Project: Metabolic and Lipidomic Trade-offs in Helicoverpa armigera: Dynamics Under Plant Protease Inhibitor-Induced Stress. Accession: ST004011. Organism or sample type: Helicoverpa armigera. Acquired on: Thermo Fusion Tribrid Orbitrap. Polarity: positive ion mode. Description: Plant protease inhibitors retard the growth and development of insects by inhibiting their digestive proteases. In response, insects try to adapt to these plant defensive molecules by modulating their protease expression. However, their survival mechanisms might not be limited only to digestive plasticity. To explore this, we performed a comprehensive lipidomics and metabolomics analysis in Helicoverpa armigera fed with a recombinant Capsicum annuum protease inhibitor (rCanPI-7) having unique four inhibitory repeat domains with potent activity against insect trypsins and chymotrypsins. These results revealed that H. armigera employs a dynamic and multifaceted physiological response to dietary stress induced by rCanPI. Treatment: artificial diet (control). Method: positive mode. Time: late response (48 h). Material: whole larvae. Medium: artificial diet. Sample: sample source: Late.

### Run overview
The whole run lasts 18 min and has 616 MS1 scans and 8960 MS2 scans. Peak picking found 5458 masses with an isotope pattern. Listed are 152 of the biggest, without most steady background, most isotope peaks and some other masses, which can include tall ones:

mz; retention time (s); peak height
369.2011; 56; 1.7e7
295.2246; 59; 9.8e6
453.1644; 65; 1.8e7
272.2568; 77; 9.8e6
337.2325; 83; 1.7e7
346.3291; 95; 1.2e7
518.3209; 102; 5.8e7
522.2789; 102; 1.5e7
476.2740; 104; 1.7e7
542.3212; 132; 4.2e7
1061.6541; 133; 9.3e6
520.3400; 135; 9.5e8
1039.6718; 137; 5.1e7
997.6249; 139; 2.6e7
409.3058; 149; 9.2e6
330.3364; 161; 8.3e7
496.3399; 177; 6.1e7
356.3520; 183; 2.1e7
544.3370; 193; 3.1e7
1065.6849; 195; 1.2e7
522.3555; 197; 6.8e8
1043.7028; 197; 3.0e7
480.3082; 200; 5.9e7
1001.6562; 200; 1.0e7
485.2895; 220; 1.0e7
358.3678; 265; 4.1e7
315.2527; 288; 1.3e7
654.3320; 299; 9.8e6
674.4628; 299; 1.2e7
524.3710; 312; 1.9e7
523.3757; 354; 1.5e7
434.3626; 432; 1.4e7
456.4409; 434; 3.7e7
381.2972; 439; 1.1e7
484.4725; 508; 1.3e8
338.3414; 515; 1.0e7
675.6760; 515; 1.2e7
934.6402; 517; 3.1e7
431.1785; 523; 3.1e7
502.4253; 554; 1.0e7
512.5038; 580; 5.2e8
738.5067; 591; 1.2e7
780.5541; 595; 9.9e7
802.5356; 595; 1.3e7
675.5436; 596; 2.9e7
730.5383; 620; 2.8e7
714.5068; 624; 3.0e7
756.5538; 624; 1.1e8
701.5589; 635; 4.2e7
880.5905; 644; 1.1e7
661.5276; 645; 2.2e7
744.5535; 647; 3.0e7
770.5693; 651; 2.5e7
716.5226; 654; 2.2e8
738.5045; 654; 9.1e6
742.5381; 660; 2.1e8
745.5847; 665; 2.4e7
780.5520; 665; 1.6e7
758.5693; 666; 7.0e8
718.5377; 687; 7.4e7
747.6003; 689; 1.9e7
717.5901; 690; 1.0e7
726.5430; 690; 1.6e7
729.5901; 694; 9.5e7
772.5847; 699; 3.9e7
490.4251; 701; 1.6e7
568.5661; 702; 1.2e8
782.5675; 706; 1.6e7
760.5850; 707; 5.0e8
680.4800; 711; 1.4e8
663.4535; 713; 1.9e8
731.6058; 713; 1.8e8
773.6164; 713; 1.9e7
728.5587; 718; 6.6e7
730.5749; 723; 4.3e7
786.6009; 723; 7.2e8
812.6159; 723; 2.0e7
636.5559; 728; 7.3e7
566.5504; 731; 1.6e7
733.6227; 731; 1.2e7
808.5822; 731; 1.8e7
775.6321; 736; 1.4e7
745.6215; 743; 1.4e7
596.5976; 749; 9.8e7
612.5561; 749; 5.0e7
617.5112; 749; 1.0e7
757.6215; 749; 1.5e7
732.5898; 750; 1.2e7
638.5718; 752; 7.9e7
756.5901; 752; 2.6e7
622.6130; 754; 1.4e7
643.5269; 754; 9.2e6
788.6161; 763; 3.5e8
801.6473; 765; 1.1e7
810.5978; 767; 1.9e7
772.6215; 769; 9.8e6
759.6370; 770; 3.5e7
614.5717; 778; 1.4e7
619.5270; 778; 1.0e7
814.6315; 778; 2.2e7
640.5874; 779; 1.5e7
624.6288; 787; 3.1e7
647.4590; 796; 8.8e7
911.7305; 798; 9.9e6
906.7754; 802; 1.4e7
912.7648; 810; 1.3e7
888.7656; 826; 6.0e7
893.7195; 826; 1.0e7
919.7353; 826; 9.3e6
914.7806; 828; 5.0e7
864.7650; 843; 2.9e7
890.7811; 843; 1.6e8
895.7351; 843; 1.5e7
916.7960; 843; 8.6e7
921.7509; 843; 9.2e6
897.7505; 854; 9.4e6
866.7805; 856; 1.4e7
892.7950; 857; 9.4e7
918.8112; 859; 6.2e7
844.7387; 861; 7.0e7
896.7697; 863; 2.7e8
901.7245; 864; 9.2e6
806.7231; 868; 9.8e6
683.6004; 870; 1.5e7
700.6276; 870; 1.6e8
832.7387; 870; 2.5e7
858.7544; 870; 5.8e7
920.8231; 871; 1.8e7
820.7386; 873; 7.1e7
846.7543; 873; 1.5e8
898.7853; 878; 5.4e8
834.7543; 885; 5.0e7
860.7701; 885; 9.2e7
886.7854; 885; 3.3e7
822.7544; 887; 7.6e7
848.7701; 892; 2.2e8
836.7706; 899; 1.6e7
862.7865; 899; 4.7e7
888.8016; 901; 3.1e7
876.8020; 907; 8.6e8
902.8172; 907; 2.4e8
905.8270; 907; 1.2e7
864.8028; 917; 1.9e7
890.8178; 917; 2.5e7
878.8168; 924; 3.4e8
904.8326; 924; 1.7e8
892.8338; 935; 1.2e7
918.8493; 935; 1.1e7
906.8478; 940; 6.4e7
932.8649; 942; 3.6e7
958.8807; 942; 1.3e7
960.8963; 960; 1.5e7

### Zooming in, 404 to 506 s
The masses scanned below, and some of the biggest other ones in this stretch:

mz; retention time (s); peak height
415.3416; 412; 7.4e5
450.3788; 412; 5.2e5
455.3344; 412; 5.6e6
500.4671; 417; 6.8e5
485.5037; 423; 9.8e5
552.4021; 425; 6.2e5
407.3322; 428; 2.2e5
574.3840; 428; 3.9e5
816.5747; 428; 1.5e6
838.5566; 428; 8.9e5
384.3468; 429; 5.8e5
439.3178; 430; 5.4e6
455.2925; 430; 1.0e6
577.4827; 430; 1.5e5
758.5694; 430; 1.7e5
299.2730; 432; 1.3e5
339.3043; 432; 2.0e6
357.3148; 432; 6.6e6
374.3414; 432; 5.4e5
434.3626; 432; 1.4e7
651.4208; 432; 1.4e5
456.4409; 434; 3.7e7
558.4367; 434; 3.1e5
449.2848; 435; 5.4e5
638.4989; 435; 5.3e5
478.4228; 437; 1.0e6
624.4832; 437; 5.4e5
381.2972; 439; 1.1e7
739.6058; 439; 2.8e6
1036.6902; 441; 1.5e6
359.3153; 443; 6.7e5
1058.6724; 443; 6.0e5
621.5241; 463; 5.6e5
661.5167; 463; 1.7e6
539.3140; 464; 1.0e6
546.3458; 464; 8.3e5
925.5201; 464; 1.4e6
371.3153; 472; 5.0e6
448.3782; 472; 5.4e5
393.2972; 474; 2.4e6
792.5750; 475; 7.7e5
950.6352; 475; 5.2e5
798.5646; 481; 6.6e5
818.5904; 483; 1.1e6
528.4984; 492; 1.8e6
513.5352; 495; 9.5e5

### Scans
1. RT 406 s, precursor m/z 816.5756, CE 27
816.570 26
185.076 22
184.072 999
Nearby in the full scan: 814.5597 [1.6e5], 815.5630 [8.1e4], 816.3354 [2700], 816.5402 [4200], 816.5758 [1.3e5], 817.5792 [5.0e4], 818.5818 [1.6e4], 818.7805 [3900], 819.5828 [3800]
Tentative composition C44H83NO10P+.
Fragment ions: 816.570 C44H83NO10P+ (precursor); 184.072 C5H15NO4P+

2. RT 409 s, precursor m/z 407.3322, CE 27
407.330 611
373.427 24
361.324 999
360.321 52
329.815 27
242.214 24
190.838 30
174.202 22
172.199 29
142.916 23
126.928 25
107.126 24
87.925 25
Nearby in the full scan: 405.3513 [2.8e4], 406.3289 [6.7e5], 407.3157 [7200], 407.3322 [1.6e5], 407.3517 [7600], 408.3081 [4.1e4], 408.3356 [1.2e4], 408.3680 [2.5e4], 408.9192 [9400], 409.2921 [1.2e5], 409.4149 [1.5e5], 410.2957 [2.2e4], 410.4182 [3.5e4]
Tentative composition C23H45NNaO3+. The selected precursor is its M+1 isotope peak.

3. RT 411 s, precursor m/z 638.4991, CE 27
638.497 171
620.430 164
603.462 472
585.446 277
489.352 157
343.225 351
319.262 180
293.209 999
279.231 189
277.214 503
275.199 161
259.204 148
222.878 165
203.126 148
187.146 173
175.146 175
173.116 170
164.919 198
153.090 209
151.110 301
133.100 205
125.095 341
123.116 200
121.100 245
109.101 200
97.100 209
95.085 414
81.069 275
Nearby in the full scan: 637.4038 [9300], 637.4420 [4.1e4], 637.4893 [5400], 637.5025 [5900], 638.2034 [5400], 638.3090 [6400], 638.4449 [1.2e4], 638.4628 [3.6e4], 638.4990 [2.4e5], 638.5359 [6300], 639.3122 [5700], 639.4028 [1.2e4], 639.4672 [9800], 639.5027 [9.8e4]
Ion C37H68NO7+, likely [M+NH4]+ of C37H64O7; structure open. This scan alone may not settle the call.
Ranked candidates for C37H64O7 [M+NH4]+: CCCCCC1OC1CC=CCCCCCCCC(=O)OCOC(=O)CCCCCCCC1OC1CC1OC1CCCCC (in silico) 0.09; CCCCCC=CCC1OC1CCCCCCCC(=O)OCOC(=O)CCCCCCCC1OC1CC1OC1CCCCC (in silico) 0.03; none of these 0.88
Fragment ions: 638.497 C37H68NO7+ (precursor); 585.446 C37H61O5+ (2 H2O + NH3 lost); 343.225 C22H31O3+; 319.262 C21H35O2+; 293.209 C18H29O3+; 279.231 C18H31O2+; 277.214 C18H29O2+; 275.199 C18H27O2+; 259.204 C18H27O+; 203.126 C10H19O4+; 187.146 C14H19+; 175.146 C13H19+; 173.116 C9H17O3+; 153.090 C9H13O2+; 151.110 C10H15O+; 133.100 C10H13+; 125.095 C8H13O+; 123.116 C9H15+; 121.100 C9H13+; 109.101 C8H13+; 97.100 C7H13+; 95.085 C7H11+; 81.069 C6H9+

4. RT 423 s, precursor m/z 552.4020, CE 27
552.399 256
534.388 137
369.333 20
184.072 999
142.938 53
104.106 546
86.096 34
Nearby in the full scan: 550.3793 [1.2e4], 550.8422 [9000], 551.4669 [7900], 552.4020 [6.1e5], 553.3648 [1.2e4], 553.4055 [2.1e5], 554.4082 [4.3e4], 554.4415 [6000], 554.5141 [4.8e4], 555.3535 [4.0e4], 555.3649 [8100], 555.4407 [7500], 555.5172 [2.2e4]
Level 3: LPC 20:0 | C28H58NO7P | [M+H]+.
Fragment ions: 552.399 C28H59NO7P+ (precursor); 534.388 C28H57NO6P+ (H2O lost); 184.072 C5H15NO4P+; 104.106 C5H14NO+

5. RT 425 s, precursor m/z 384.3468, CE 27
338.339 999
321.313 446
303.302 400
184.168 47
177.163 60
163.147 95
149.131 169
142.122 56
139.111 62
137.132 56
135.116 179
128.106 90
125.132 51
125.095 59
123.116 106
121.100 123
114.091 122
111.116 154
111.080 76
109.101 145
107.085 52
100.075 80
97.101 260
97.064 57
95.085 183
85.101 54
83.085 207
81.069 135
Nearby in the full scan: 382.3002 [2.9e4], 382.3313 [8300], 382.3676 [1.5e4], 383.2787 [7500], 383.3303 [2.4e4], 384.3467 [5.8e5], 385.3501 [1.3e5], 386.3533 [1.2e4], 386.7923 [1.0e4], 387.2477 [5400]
Ion C23H46NO3+, likely [M+H]+ of C23H45NO3; structure open.
Ranked candidates for C23H45NO3 [M+H]+: 23-amino-23-oxotricosanoic acid, NC(=O)CCCCCCCCCCCCCCCCCCCCCC(=O)O 0.13; none of these 0.87
Fragment ions: 338.339 C22H44NO+ (CH2O2 lost); 321.313 C22H41O+ (CH5NO2 lost); 303.302 C22H39+; 184.168 C11H22NO+; 177.163 C13H21+; 163.147 C12H19+; 149.131 C11H17+; 142.122 C8H16NO+; 139.111 C9H15O+; 137.132 C10H17+; 135.116 C10H15+; 128.106 C7H14NO+; 125.132 C9H17+; 125.095 C8H13O+; 123.116 C9H15+; 121.100 C9H13+; 114.091 C6H12NO+; 111.116 C8H15+; 111.080 C7H11O+; 109.101 C8H13+; 107.085 C8H11+; 100.075 C5H10NO+; 97.101 C7H13+; 97.064 C6H9O+; 95.085 C7H11+; 85.101 C6H13+; 83.085 C6H11+; 81.069 C6H9+

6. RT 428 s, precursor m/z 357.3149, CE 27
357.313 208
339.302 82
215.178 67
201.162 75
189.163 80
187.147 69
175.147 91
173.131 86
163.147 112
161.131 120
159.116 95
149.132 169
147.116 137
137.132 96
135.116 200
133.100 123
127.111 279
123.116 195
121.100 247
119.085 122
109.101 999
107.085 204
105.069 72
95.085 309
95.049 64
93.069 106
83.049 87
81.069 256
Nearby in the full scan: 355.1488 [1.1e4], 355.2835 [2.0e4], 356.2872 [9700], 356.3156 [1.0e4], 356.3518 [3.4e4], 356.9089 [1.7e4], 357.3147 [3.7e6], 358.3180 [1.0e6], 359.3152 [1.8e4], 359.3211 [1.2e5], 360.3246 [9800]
Composition C25H41O+; not identified further.
Fragment ions: 357.313 C25H41O+ (precursor); 339.302 C25H39+ (H2O lost); 215.178 C16H23+; 201.162 C15H21+; 189.163 C14H21+; 187.147 C14H19+; 175.147 C13H19+; 173.131 C13H17+; 163.147 C12H19+; 161.131 C12H17+; 159.116 C12H15+; 149.132 C11H17+; 147.116 C11H15+; 137.132 C10H17+; 135.116 C10H15+; 133.100 C10H13+; 127.111 C8H15O+; 123.116 C9H15+; 121.100 C9H13+; 119.085 C9H11+; 109.101 C8H13+; 107.085 C8H11+; 105.069 C8H9+; 95.085 C7H11+; 95.049 C6H7O+; 93.069 C7H9+; 83.049 C5H7O+; 81.069 C6H9+

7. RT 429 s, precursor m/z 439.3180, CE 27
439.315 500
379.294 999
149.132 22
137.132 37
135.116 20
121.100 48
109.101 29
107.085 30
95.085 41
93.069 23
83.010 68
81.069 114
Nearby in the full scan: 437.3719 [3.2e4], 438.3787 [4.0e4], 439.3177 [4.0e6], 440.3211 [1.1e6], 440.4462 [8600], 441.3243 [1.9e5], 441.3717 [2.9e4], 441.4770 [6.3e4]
Ion C27H44NaO3+, likely [M+Na]+ of C27H44O3; structure open. Likely class: Prenol lipids.
Ranked candidates for C27H44O3 [M+Na]+: CC(=O)OCC=C(C)CCC=C(C)CCC(=O)C(C)CCC=C(C)CCC=C(C)C 0.20; CC(=O)OCC=C(C)CCC=C(C)C(O)CC=C(C)CCC=C(C)CCC=C(C)C 0.05; none of these 0.75
Fragment ions: 439.315 C27H44NaO3+ (precursor); 379.294 C25H40NaO+ (C2H4O2 lost); 121.100 C9H13+; 95.085 C7H11+; 83.010 C2H4NaO2+; 81.069 C6H9+

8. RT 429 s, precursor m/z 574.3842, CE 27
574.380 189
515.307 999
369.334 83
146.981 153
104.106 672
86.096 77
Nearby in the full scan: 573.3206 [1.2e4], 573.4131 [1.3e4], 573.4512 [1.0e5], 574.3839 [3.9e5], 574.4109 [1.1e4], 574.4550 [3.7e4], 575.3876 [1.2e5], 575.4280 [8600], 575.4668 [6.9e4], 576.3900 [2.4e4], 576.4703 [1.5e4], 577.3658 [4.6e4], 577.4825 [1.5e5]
Comes out with scan 4, and together they fit one molecule, C28H58NO7P, as [M+H]+ there and [M+Na]+ here. That would make the ion C28H58NNaO7P+.
Fragment ions: 574.380 C28H58NNaO7P+ (precursor); 515.307 C25H49NaO7P+ (C3H9N lost); 369.334 C23H45O3+; 146.981 C2H5NaO4P+; 104.106 C5H14NO+; 86.096 C5H12N+

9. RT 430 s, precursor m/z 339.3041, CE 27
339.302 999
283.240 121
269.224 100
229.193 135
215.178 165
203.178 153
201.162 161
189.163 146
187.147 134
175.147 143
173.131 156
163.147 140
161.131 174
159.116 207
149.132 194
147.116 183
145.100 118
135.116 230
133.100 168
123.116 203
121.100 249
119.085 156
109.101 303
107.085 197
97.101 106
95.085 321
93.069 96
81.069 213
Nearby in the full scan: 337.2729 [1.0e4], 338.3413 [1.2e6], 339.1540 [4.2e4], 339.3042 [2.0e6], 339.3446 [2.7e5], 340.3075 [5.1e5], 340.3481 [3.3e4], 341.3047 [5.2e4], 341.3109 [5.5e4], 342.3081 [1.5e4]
Elutes with scan 6, and the two masses fit one molecule, C25H40O, as [M+H]+ there and [M+H-H2O]+ here. That would make the ion C25H39+.
Ranked candidates for C25H42O2 [M+H-2H2O]+: CC(=CCCC(C)C1CCC2(C)CC3(O)C(C)CCC3C(C)=CCC12)CO 0.11; CC(=CCCC(C)C1(O)CCC(C)=CCC=C(C)CCC=C(C)CC1)CO 0.04; none of these 0.85
Fragment ions: 339.302 C25H39+ (precursor); 283.240 C21H31+ (C4H8 lost); 269.224 C20H29+ (C5H10 lost); 229.193 C17H25+; 215.178 C16H23+; 203.178 C15H23+; 201.162 C15H21+; 189.163 C14H21+; 187.147 C14H19+; 175.147 C13H19+; 173.131 C13H17+; 163.147 C12H19+; 161.131 C12H17+; 159.116 C12H15+; 149.132 C11H17+; 147.116 C11H15+; 145.100 C11H13+; 135.116 C10H15+; 133.100 C10H13+; 123.116 C9H15+; 121.100 C9H13+; 119.085 C9H11+; 109.101 C8H13+; 107.085 C8H11+; 97.101 C7H13+; 95.085 C7H11+; 93.069 C7H9+; 81.069 C6H9+

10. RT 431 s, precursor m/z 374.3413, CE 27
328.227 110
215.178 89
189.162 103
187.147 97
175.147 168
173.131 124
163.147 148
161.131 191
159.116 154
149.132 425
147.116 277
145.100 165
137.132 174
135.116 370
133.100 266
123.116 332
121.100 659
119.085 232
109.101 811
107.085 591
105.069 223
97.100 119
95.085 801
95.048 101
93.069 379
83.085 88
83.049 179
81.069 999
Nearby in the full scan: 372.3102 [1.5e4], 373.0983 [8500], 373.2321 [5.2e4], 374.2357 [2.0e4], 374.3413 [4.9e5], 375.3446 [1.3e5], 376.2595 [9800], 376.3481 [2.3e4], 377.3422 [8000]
Comes out with scan 6, and together they fit one molecule, C25H40O, as [M+H]+ there and [M+NH4]+ here. That would make the ion C25H44NO+.
Fragment ions: 215.178 C16H23+; 189.162 C14H21+; 187.147 C14H19+; 175.147 C13H19+; 173.131 C13H17+; 163.147 C12H19+; 161.131 C12H17+; 159.116 C12H15+; 149.132 C11H17+; 147.116 C11H15+; 145.100 C11H13+; 137.132 C10H17+; 135.116 C10H15+; 133.100 C10H13+; 123.116 C9H15+; 121.100 C9H13+; 119.085 C9H11+; 109.101 C8H13+; 107.085 C8H11+; 105.069 C8H9+; 97.100 C7H13+; 95.085 C7H11+; 95.048 C6H7O+; 93.069 C7H9+; 83.085 C6H11+; 83.049 C5H7O+; 81.069 C6H9+

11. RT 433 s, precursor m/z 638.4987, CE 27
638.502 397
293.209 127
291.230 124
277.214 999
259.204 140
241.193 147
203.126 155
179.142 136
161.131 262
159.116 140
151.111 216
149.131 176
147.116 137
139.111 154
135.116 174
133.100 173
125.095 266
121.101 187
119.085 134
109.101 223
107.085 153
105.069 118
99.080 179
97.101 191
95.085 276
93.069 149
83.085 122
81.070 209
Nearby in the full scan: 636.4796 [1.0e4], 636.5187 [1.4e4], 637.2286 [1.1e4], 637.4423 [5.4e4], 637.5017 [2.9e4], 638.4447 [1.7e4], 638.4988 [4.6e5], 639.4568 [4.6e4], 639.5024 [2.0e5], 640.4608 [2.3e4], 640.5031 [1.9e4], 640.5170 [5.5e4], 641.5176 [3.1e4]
Tentative composition C37H68NO7+.
Fragment ions: 638.502 C37H68NO7+ (precursor); 293.209 C18H29O3+; 291.230 C19H31O2+; 277.214 C18H29O2+; 259.204 C18H27O+; 241.193 C18H25+; 203.126 C10H19O4+; 179.142 C12H19O+; 161.131 C12H17+; 159.116 C12H15+; 151.111 C10H15O+; 149.131 C11H17+; 147.116 C11H15+; 139.111 C9H15O+; 135.116 C10H15+; 133.100 C10H13+; 125.095 C8H13O+; 121.101 C9H13+; 119.085 C9H11+; 109.101 C8H13+; 107.085 C8H11+; 105.069 C8H9+; 99.080 C6H11O+; 97.101 C7H13+; 95.085 C7H11+; 93.069 C7H9+; 83.085 C6H11+; 81.070 C6H9+

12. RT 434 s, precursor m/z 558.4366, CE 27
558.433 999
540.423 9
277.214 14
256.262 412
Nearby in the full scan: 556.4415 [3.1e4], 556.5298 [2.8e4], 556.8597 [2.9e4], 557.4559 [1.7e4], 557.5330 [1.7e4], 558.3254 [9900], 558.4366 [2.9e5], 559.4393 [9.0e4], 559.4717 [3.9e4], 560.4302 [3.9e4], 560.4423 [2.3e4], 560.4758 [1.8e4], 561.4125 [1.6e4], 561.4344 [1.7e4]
Formula C31H59NO7 ([M+H]+), rings plus double bonds: 3. No structure assigned.
Fragment ions: 558.433 C31H60NO7+ (precursor); 256.262 C16H34NO+

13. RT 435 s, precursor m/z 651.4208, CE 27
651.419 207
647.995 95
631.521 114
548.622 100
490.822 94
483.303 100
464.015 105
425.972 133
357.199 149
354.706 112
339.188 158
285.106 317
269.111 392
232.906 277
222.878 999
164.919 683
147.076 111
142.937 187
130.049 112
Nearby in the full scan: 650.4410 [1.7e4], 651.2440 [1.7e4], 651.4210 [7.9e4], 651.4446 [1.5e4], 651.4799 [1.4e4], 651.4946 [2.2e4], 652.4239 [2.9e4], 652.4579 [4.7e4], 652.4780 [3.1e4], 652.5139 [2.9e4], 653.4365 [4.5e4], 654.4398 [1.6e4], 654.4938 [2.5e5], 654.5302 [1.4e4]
By mass alone: 147.076 C5H11N2O3+, 130.049 C5H8NO3+. Formula: undetermined. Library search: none.

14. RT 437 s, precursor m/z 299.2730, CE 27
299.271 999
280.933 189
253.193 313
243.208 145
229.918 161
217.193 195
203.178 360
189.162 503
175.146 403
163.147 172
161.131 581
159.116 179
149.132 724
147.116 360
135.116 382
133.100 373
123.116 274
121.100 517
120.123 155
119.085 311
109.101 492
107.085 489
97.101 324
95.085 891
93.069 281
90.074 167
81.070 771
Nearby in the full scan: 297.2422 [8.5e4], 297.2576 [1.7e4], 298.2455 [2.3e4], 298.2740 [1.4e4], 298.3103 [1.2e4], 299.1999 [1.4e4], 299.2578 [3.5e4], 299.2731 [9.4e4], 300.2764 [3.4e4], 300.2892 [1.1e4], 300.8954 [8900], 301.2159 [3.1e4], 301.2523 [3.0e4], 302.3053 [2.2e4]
Composition C22H35+; not identified further.
Fragment ions: 299.271 C22H35+ (precursor); 243.208 C18H27+ (C4H8 lost); 217.193 C16H25+ (C6H10 lost); 203.178 C15H23+ (C7H12 lost); 189.162 C14H21+; 175.146 C13H19+; 163.147 C12H19+; 161.131 C12H17+; 159.116 C12H15+; 149.132 C11H17+; 147.116 C11H15+; 135.116 C10H15+; 133.100 C10H13+; 123.116 C9H15+; 121.100 C9H13+; 119.085 C9H11+; 109.101 C8H13+; 107.085 C8H11+; 97.101 C7H13+; 95.085 C7H11+; 93.069 C7H9+; 81.070 C6H9+

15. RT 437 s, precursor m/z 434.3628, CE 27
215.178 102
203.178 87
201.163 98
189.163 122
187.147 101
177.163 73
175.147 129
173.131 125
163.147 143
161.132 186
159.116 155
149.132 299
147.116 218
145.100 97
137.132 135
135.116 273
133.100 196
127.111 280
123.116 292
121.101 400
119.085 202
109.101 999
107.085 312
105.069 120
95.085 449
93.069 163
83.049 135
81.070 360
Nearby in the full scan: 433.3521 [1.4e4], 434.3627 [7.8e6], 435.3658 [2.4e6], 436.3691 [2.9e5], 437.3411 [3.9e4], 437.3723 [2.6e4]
Comes out with scan 7, and the two masses fit one molecule, C27H44O3, as [M+Na]+ there and [M+NH4]+ here. The ion is then C27H48NO3+.
Ranked candidates for C27H44O3 [M+NH4]+: Secalciferol, C=C1CCC(O)CC1=CC=C1CCCC2(C)C1CCC2C(C)CCC(O)C(C)(C)O 0.11; none of these 0.89
Fragment ions: 215.178 C16H23+; 203.178 C15H23+; 201.163 C15H21+; 189.163 C14H21+; 187.147 C14H19+; 177.163 C13H21+; 175.147 C13H19+; 173.131 C13H17+; 163.147 C12H19+; 161.132 C12H17+; 159.116 C12H15+; 149.132 C11H17+; 147.116 C11H15+; 145.100 C11H13+; 137.132 C10H17+; 135.116 C10H15+; 133.100 C10H13+; 127.111 C8H15O+; 123.116 C9H15+; 121.101 C9H13+; 119.085 C9H11+; 109.101 C8H13+; 107.085 C8H11+; 105.069 C8H9+; 95.085 C7H11+; 93.069 C7H9+; 83.049 C5H7O+; 81.070 C6H9+

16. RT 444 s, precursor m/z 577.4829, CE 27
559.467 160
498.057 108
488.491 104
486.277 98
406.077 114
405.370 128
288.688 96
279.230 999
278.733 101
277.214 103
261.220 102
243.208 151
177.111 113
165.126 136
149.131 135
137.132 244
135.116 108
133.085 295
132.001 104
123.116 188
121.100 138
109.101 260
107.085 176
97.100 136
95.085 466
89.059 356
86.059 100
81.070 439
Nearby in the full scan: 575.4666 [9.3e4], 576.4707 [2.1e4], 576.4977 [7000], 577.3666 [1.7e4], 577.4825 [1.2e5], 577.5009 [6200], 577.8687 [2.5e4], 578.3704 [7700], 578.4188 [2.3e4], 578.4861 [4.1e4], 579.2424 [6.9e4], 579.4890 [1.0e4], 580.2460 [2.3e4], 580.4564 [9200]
Tentative composition C36H65O5+.
Fragment ions: 559.467 C36H63O4+ (H2O lost); 405.370 C27H49O2+; 279.230 C18H31O2+; 277.214 C18H29O2+; 261.220 C18H29O+; 243.208 C18H27+; 165.126 C11H17O+; 149.131 C11H17+; 137.132 C10H17+; 135.116 C10H15+; 123.116 C9H15+; 121.100 C9H13+; 109.101 C8H13+; 107.085 C8H11+; 97.100 C7H13+; 95.085 C7H11+; 81.070 C6H9+

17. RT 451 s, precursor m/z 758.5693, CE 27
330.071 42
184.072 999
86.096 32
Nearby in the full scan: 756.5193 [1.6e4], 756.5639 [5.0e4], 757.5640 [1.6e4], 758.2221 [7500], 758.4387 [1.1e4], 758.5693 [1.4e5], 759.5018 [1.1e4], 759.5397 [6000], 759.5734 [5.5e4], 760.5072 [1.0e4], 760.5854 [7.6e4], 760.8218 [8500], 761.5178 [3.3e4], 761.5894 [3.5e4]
PC 34:2, C42H80NO8P, [M+H]+; phosphatidylcholine by its class-specific fragments. Sum composition; the individual chains are not resolved.
Fragment ions: 184.072 C5H15NO4P+

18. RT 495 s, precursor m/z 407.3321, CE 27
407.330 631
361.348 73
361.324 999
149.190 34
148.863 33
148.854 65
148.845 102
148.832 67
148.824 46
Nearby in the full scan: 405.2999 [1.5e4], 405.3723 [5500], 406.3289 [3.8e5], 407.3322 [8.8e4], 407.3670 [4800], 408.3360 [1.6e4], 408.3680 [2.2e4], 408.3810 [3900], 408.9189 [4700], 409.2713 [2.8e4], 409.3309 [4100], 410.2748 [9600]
Tentative composition C23H45NNaO3+. The selected precursor is its M+1 isotope peak.

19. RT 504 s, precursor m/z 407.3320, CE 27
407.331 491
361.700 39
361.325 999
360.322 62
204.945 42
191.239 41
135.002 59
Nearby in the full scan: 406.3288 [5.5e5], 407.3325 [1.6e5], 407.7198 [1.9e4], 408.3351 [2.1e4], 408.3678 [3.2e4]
Composition C23H45NNaO3+; not identified further. The selected precursor is its M+1 isotope peak.

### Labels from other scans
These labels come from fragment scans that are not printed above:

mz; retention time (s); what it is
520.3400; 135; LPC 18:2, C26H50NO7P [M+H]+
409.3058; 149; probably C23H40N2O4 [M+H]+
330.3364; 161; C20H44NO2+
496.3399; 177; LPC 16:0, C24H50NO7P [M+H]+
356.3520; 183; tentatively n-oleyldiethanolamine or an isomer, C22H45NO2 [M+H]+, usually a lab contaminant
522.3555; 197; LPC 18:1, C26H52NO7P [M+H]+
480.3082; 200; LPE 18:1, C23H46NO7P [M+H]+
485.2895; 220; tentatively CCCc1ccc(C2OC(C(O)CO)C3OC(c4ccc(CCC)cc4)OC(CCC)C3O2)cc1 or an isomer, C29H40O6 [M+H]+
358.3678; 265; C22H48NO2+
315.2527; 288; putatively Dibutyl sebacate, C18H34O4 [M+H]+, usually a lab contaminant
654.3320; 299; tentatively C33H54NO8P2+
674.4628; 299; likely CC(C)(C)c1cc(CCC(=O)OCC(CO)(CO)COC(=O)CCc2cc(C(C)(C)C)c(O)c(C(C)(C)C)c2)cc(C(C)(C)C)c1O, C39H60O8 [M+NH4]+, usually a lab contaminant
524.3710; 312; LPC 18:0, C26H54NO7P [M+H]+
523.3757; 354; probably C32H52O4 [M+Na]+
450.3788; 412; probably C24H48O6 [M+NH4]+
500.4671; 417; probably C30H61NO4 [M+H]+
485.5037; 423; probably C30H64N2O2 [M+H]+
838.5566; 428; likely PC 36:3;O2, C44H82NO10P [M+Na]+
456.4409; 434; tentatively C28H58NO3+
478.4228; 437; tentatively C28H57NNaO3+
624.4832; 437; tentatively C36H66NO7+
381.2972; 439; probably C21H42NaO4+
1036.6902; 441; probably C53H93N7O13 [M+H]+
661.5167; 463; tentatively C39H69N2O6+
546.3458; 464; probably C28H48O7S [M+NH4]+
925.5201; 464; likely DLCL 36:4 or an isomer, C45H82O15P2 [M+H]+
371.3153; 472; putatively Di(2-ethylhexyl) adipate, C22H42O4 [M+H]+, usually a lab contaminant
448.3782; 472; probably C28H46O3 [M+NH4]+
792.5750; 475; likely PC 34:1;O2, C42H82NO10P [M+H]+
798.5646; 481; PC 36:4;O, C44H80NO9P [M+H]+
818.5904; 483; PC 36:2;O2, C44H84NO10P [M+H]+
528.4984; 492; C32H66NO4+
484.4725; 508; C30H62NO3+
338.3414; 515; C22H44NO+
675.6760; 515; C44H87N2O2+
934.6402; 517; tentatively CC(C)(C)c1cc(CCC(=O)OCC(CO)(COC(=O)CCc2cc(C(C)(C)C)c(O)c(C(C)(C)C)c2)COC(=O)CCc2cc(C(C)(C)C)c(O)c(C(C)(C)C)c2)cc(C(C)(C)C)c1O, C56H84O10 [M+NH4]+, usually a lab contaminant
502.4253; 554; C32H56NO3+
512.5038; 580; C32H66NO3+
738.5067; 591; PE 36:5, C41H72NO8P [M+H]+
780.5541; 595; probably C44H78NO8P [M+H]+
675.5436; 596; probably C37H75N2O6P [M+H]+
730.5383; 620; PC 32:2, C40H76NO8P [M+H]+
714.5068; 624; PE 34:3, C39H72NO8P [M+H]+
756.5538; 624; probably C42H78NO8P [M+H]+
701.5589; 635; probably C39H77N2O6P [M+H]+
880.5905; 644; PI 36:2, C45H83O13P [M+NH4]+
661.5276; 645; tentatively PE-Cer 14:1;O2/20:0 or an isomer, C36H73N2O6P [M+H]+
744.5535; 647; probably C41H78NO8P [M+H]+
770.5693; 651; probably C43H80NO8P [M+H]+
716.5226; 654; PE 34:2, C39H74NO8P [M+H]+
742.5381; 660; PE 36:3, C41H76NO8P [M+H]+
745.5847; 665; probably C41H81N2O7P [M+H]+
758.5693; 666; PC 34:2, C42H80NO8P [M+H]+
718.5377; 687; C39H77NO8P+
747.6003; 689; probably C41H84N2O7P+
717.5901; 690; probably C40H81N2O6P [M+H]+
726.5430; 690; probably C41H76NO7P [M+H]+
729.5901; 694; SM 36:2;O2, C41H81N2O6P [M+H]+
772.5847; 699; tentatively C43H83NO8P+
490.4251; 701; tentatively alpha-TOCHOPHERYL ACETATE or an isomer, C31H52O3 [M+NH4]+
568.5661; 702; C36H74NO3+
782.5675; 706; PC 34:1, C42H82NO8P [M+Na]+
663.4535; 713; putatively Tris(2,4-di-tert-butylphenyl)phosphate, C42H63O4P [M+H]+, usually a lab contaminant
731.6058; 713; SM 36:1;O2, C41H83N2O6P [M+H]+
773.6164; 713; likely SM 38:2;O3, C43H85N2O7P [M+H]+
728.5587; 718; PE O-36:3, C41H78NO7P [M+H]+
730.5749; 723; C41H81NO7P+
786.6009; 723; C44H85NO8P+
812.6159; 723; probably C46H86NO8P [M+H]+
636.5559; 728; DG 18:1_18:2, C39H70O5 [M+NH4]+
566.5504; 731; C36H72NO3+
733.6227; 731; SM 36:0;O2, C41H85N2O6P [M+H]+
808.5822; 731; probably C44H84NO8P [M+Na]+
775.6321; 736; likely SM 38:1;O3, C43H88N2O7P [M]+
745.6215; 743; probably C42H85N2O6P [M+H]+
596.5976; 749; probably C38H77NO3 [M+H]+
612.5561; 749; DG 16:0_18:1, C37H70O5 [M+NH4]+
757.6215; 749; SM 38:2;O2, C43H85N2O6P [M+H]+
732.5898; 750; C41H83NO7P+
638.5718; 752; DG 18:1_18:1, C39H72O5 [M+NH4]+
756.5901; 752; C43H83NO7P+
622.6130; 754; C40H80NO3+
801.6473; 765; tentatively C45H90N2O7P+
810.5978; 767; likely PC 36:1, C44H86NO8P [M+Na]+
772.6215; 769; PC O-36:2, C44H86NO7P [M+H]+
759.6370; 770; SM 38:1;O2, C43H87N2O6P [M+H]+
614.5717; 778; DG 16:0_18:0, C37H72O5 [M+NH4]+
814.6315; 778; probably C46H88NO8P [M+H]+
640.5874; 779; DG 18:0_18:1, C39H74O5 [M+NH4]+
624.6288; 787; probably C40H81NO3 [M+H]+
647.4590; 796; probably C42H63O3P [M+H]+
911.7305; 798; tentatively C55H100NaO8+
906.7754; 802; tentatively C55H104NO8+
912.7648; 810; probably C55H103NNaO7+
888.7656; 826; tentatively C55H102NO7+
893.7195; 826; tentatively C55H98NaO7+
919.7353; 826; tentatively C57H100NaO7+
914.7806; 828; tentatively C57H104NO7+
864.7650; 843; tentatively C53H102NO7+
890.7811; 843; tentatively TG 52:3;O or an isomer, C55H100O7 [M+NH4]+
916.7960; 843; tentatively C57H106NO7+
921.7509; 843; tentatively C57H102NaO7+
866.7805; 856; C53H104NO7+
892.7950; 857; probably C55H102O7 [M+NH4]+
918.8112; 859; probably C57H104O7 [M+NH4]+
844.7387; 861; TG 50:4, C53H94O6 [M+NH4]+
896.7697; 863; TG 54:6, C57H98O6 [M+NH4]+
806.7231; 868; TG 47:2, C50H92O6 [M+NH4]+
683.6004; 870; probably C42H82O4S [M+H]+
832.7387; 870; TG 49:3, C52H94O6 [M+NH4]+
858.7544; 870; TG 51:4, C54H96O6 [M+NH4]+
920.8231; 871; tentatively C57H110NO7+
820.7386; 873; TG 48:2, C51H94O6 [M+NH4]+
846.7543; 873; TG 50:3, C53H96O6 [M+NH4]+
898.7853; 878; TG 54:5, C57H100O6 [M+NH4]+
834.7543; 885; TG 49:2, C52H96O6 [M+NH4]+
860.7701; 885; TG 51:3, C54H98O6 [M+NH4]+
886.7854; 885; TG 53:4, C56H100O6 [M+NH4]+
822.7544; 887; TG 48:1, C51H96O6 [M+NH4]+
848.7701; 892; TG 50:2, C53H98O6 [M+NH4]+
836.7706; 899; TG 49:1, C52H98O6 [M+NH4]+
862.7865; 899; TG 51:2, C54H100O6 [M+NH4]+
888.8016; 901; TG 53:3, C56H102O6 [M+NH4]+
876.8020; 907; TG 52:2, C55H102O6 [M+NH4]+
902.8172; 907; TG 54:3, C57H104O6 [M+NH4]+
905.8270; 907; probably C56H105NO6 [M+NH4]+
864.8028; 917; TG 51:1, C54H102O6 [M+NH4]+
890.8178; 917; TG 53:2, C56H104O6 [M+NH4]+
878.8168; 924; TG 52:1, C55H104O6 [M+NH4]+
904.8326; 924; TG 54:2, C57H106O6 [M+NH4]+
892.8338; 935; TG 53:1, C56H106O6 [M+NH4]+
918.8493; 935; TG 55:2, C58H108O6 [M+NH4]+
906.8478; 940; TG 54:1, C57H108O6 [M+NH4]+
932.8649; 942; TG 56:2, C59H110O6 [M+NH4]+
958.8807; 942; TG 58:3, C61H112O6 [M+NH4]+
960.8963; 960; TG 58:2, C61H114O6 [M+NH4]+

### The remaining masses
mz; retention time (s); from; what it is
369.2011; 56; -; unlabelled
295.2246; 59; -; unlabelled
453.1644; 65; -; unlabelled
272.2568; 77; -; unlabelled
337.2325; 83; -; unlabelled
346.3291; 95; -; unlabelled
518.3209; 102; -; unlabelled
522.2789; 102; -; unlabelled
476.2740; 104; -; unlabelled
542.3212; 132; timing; probably [M+Na]+ of the molecule that gives 520.3400 (LPC 18:2)
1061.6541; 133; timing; probably [2M+Na]+ of the molecule that gives 520.3400 (LPC 18:2)
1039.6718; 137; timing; probably [2M+H]+ of the molecule that gives 520.3400 (LPC 18:2)
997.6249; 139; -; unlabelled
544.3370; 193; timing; probably [M+Na]+ of the molecule that gives 522.3555 (LPC 18:1)
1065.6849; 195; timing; probably [2M+Na]+ of the molecule that gives 522.3555 (LPC 18:1)
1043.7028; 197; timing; probably [2M+H]+ of the molecule that gives 522.3555 (LPC 18:1)
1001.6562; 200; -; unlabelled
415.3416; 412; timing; probably [M+H-H2O]+ of the molecule that gives 450.3788 (C24H48O6)
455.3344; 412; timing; probably [M+Na]+ of the molecule that gives 450.3788 (C24H48O6)
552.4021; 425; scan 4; LPC 20:0, C28H58NO7P [M+H]+
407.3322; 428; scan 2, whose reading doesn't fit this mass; unlabelled
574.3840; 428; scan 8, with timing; probably [M+Na]+ of the molecule that gives 552.4021 (LPC 20:0)
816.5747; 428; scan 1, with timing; probably [M+H]+ of the molecule that gives 838.5566 (likely PC 36:3;O2)
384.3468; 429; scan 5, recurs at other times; probably C23H45NO3 [M+H]+ (perhaps background, or a peak's tail)
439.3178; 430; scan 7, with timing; probably [M+Na]+ of the molecule that gives 434.3626 (C27H44O3)
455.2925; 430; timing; probably [M+K]+ of the molecule that gives 434.3626 (C27H44O3)
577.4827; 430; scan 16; tentatively C36H65O5+
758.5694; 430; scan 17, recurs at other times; PC 34:2, C42H80NO8P [M+H]+ (perhaps background, or a peak's tail)
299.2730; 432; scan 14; C22H35+
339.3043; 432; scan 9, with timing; probably [M+H-H2O]+ of the molecule that gives 357.3148 (C25H40O)
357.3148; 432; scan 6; C25H41O+, which with 374.3414 and 339.3043 fits [M+H]+ of C25H40O
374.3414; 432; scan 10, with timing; probably [M+NH4]+ of the molecule that gives 357.3148 (C25H40O)
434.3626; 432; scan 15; probably C27H44O3 [M+NH4]+
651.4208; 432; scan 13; unlabelled
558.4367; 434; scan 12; probably C31H59NO7 [M+H]+
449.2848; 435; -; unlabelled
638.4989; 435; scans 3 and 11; probably C37H64O7 [M+NH4]+
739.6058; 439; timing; probably [2M+Na]+ of the molecule that gives 381.2972 (C21H42O4)
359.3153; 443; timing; probably [M+H]+ of the molecule that gives 381.2972 (C21H42O4)
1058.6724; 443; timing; probably [M+Na]+ of the molecule that gives 1036.6902 (C53H93N7O13)
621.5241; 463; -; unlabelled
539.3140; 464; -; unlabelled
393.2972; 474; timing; probably [M+Na]+ of the molecule that gives 371.3153 (putatively Di(2-ethylhexyl) adipate), usually a lab contaminant
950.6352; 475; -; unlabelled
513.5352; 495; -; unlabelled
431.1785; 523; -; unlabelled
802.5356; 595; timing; probably [M+Na]+ of the molecule that gives 780.5541 (C44H78NO8P)
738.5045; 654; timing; probably [M+Na]+ of the molecule that gives 716.5226 (PE 34:2)
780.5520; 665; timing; probably [M+Na]+ of the molecule that gives 758.5693 (PC 34:2)
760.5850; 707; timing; probably [M+H]+ of the molecule that gives 782.5675 (PC 34:1)
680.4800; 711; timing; probably [M+NH4]+ of the molecule that gives 663.4535 (putatively Tris(2,4-di-tert-butylphenyl)phosphate), usually a lab contaminant
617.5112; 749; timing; probably [M+Na]+ of the molecule that gives 612.5561 (DG 16:0_18:1)
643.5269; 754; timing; probably [M+Na]+ of the molecule that gives 638.5718 (DG 18:1_18:1)
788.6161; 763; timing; probably [M+H]+ of the molecule that gives 810.5978 (likely PC 36:1)
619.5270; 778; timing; probably [M+Na]+ of the molecule that gives 614.5717 (DG 16:0_18:0)
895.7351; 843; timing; probably [M+Na]+ of the molecule that gives 890.7811 (tentatively TG 52:3;O or an isomer)
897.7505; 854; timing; probably [M+Na]+ of the molecule that gives 892.7950 (C55H102O7)
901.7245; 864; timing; probably [M+Na]+ of the molecule that gives 896.7697 (TG 54:6)
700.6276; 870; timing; probably [M+NH4]+ of the molecule that gives 683.6004 (C42H82O4S)

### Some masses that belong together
- At 135 s, 4 masses probably come from one molecule, LPC 18:2 (C26H50NO7P): 520.3400 [M+H]+, 542.3212 [M+Na]+, 1039.6718 [2M+H]+ and 1061.6541 [2M+Na]+.
- At 197 s, 4 masses probably come from one molecule, LPC 18:1 (C26H52NO7P): 522.3555 [M+H]+, 544.3370 [M+Na]+, 1043.7028 [2M+H]+ and 1065.6849 [2M+Na]+.
- At 412 s, 3 masses probably come from one molecule, C24H48O6: 450.3788 [M+NH4]+, 455.3344 [M+Na]+ and 415.3416 [M+H-H2O]+.
- At 425 s, 2 masses probably come from one molecule, LPC 20:0 (C28H58NO7P): 552.4021 [M+H]+ and 574.3840 [M+Na]+.
- At 428 s, 2 masses probably come from one molecule, likely PC 36:3;O2 (C44H82NO10P): 838.5566 [M+Na]+ and 816.5747 [M+H]+.
- At 432 s, 3 masses probably come from one molecule, C27H44O3: 434.3626 [M+NH4]+, 439.3178 [M+Na]+ and 455.2925 [M+K]+.
- At 432 s, 3 masses probably come from one molecule, C25H40O: 357.3148 [M+H]+, 374.3414 [M+NH4]+ and 339.3043 [M+H-H2O]+.
- At 439 s, 3 masses probably come from one molecule, C21H42O4: 381.2972 [M+Na]+, 359.3153 [M+H]+ and 739.6058 [2M+Na]+.
- At 441 s, 2 masses probably come from one molecule, C53H93N7O13: 1036.6902 [M+H]+ and 1058.6724 [M+Na]+.
- At 472 s, 2 masses probably come from one molecule, putatively Di(2-ethylhexyl) adipate (C22H42O4), usually a lab contaminant: 371.3153 [M+H]+ and 393.2972 [M+Na]+.
- At 595 s, 2 masses probably come from one molecule, C44H78NO8P: 780.5541 [M+H]+ and 802.5356 [M+Na]+.
- At 654 s, 2 masses probably come from one molecule, PE 34:2 (C39H74NO8P): 716.5226 [M+H]+ and 738.5045 [M+Na]+.
- At 666 s, 2 masses probably come from one molecule, PC 34:2 (C42H80NO8P): 758.5693 [M+H]+ and 780.5520 [M+Na]+.
- At 706 s, 2 masses probably come from one molecule, PC 34:1 (C42H82NO8P): 782.5675 [M+Na]+ and 760.5850 [M+H]+.
- At 713 s, 2 masses probably come from one molecule, putatively Tris(2,4-di-tert-butylphenyl)phosphate (C42H63O4P), usually a lab contaminant: 663.4535 [M+H]+ and 680.4800 [M+NH4]+.
- At 749 s, 2 masses probably come from one molecule, DG 16:0_18:1 (C37H70O5): 612.5561 [M+NH4]+ and 617.5112 [M+Na]+.
- At 752 s, 2 masses probably come from one molecule, DG 18:1_18:1 (C39H72O5): 638.5718 [M+NH4]+ and 643.5269 [M+Na]+.
- At 767 s, 2 masses probably come from one molecule, likely PC 36:1 (C44H86NO8P): 810.5978 [M+Na]+ and 788.6161 [M+H]+.
- At 778 s, 2 masses probably come from one molecule, DG 16:0_18:0 (C37H72O5): 614.5717 [M+NH4]+ and 619.5270 [M+Na]+.
- At 843 s, 2 masses probably come from one molecule, tentatively TG 52:3;O or an isomer (C55H100O7): 890.7811 [M+NH4]+ and 895.7351 [M+Na]+.
- At 857 s, 2 masses probably come from one molecule, C55H102O7: 892.7950 [M+NH4]+ and 897.7505 [M+Na]+.
- At 863 s, 2 masses probably come from one molecule, TG 54:6 (C57H98O6): 896.7697 [M+NH4]+ and 901.7245 [M+Na]+.
- At 870 s, 2 masses probably come from one molecule, C42H82O4S: 683.6004 [M+H]+ and 700.6276 [M+NH4]+.